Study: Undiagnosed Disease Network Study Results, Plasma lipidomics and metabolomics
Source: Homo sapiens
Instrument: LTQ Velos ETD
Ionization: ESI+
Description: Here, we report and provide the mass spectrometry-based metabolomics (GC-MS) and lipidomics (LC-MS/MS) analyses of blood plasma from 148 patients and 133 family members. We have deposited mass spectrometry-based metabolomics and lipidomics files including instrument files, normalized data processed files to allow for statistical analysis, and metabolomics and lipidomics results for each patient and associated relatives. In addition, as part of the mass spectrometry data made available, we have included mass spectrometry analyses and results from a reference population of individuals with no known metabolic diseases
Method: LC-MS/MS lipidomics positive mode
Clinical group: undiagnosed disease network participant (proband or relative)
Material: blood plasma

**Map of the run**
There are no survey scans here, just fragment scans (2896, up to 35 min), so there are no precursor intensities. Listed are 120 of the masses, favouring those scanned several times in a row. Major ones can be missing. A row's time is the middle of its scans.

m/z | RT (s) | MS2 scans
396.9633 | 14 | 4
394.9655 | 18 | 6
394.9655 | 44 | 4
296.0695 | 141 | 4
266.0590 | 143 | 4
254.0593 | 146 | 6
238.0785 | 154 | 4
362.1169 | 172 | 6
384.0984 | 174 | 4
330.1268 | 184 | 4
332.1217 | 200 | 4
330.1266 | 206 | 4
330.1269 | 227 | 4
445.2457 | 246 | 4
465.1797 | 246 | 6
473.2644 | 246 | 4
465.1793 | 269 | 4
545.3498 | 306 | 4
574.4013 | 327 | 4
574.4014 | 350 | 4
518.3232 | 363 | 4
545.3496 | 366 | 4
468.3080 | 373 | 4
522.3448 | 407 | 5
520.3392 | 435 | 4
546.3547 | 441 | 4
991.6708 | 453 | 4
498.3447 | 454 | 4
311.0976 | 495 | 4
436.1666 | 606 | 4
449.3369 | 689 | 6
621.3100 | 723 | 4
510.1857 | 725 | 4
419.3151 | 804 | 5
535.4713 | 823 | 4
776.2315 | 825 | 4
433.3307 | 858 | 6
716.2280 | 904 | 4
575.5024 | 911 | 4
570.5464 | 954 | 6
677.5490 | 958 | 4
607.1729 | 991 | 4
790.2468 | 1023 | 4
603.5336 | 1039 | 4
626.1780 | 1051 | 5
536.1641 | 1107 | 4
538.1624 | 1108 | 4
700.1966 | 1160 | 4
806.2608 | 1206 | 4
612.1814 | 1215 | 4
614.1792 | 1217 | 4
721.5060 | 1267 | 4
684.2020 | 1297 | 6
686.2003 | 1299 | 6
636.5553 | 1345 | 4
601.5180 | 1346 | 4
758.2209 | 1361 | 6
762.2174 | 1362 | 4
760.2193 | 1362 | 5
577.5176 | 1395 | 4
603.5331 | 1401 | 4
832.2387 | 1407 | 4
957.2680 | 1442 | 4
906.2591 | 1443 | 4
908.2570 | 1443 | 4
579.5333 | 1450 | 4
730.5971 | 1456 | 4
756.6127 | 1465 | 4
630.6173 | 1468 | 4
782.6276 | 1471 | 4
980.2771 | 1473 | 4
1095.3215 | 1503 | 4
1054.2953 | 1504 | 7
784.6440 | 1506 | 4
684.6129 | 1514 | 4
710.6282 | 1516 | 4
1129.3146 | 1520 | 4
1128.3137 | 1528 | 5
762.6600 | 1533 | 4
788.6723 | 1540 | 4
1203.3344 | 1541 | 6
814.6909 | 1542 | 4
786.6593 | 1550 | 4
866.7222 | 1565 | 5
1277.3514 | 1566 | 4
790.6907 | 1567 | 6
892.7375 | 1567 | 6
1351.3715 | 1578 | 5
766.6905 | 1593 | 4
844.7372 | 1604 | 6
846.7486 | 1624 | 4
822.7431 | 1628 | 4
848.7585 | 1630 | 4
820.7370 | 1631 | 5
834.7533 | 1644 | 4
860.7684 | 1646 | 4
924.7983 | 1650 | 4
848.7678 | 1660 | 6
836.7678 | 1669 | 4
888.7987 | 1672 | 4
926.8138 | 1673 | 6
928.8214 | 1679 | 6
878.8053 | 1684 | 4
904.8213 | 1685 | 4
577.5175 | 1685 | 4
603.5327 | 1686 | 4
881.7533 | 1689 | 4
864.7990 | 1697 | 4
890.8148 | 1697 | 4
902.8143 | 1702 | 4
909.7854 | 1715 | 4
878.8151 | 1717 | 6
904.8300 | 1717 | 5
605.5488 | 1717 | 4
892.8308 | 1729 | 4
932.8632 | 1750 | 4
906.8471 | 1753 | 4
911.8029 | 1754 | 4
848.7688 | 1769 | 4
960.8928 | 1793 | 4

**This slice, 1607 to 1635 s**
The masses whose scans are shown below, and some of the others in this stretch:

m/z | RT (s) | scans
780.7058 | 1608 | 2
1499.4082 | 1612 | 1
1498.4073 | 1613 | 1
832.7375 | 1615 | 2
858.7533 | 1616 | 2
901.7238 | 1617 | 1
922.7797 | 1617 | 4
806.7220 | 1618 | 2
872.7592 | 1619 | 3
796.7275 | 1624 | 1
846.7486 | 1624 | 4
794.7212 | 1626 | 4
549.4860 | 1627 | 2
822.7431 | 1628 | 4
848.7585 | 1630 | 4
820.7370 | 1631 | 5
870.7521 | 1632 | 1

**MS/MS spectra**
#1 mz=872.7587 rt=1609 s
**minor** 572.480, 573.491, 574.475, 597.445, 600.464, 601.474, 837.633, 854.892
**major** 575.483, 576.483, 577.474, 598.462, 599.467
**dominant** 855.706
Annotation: Tentative composition C55H100NO6+. The selected precursor is its M+2 isotope peak.

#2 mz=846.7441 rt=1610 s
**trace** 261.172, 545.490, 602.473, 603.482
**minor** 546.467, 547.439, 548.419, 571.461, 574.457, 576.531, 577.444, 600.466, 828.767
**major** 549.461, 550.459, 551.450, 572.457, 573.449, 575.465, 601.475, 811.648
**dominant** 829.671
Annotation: Tentative composition C53H98NO6+. The selected precursor is its M+2 isotope peak.

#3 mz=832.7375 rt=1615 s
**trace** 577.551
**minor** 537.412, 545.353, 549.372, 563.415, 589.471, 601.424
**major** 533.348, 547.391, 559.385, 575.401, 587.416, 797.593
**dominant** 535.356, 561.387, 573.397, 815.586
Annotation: Tentative composition C52H98NO6+. Much of the strong signal is not assigned to this ion.

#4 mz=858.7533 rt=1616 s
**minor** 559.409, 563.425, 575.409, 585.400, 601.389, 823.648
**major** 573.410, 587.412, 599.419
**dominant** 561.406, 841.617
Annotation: The ion is C54H100NO6+. A better scan would help confirm this. Much of the strong signal is not assigned to this ion.

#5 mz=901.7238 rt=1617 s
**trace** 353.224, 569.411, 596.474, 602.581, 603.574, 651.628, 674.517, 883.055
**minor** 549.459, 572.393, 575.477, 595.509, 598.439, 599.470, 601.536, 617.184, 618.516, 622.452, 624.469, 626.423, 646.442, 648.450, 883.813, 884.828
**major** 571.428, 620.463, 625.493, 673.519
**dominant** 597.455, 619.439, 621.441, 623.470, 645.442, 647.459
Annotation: The ion is C57H98NaO6+. A better scan would help confirm this.

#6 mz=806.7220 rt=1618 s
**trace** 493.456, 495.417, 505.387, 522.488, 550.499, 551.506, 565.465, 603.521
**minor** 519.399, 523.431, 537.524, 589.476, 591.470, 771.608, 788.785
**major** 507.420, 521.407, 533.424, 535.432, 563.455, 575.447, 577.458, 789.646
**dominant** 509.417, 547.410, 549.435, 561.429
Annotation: Tentative composition C50H96NO6+.

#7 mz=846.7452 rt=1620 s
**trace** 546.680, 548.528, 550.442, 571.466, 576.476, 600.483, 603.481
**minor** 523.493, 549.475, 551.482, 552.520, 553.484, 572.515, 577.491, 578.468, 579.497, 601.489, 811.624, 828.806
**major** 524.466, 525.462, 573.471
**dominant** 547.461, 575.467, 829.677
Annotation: Tentative composition C53H98NO6+. The selected precursor is its M+2 isotope peak. Confidence 0.84.

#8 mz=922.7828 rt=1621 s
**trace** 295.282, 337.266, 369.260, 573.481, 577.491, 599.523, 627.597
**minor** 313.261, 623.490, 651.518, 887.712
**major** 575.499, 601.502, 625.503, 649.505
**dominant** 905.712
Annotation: The ion is C59H104NO6+.

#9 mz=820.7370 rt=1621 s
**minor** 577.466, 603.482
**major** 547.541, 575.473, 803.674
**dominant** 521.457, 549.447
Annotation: The ion is C51H98NO6+.

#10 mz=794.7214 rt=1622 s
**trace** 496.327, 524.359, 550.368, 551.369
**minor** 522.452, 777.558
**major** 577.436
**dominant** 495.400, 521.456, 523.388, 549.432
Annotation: Tentative composition C49H96NO6+. Much of the strong signal is not assigned to this ion.

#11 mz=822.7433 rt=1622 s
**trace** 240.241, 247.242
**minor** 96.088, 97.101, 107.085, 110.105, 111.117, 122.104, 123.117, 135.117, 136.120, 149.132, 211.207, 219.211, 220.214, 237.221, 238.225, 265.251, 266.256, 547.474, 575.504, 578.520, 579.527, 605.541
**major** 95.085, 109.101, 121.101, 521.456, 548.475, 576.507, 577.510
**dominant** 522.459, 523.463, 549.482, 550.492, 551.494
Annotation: Tentative composition C51H98NO6+. The selected precursor is its M+2 isotope peak.

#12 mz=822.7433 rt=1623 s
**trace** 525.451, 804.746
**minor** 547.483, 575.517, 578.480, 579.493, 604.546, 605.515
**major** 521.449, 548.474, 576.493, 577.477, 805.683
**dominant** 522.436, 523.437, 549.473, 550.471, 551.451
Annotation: Tentative composition C51H98NO6+. The selected precursor is its M+2 isotope peak.

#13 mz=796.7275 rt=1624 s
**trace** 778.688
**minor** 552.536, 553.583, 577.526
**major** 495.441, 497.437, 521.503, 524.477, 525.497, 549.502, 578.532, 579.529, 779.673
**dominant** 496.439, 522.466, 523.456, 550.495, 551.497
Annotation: Tentative composition C49H96NO6+. The selected precursor is its M+2 isotope peak.

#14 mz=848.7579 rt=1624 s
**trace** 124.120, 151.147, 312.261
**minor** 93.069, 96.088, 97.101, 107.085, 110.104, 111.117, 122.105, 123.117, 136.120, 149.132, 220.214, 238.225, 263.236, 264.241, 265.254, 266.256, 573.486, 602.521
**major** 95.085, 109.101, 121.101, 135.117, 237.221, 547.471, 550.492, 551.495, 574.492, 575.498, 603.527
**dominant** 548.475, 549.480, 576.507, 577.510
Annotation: Tentative composition C53H100NO6+. The selected precursor is its M+2 isotope peak.

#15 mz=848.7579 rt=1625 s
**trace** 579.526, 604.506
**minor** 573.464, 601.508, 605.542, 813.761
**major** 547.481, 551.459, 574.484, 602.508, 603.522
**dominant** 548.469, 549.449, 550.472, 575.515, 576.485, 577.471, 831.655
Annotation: The ion is C53H100NO6+. The selected precursor is its M+2 isotope peak.

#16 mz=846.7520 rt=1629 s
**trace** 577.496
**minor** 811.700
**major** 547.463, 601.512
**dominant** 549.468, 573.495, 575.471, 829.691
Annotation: The ion is C53H100NO6+. A better scan would help confirm this.

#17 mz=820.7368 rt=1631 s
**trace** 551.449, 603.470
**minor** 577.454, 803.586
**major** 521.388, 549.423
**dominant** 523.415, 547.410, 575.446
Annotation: Tentative composition C51H98NO6+. A better scan would help confirm this. Much of the strong signal is not assigned to this ion.

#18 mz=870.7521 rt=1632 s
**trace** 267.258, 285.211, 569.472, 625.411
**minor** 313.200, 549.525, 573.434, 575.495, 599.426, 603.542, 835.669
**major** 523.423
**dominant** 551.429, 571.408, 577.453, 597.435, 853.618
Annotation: Tentative composition C55H100NO6+. Much of the strong signal is not assigned to this ion.

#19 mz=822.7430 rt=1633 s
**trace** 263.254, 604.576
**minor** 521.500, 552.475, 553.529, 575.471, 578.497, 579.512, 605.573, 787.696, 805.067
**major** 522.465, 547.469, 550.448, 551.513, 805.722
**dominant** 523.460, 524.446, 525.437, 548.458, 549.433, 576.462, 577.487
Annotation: Tentative composition C51H98NO6+. The selected precursor is its M+2 isotope peak.

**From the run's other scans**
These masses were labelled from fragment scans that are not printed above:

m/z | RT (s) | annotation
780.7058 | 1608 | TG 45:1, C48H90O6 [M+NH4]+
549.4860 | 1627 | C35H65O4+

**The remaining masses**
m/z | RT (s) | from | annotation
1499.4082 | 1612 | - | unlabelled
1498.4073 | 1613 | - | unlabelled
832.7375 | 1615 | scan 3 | tentatively C52H98NO6+ (the spectrum may be mixed)
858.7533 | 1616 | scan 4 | probably C54H100NO6+ (the spectrum may be mixed)
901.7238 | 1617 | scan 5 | probably C57H98NaO6+
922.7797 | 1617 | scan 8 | probably C59H104NO6+
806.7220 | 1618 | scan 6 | tentatively C50H96NO6+
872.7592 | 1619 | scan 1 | perhaps an isotope peak of C55H100NO6+
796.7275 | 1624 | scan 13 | perhaps an isotope peak of C49H96NO6+
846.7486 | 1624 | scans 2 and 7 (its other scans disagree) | perhaps an isotope peak of C53H98NO6+
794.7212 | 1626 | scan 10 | tentatively C49H96NO6+ (the spectrum may be mixed)
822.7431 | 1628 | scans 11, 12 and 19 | perhaps an isotope peak of C51H98NO6+
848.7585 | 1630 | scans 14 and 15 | perhaps an isotope peak of C53H100NO6+
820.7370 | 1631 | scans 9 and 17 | probably C51H98NO6+
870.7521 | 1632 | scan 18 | tentatively C55H100NO6+ (the spectrum may be mixed)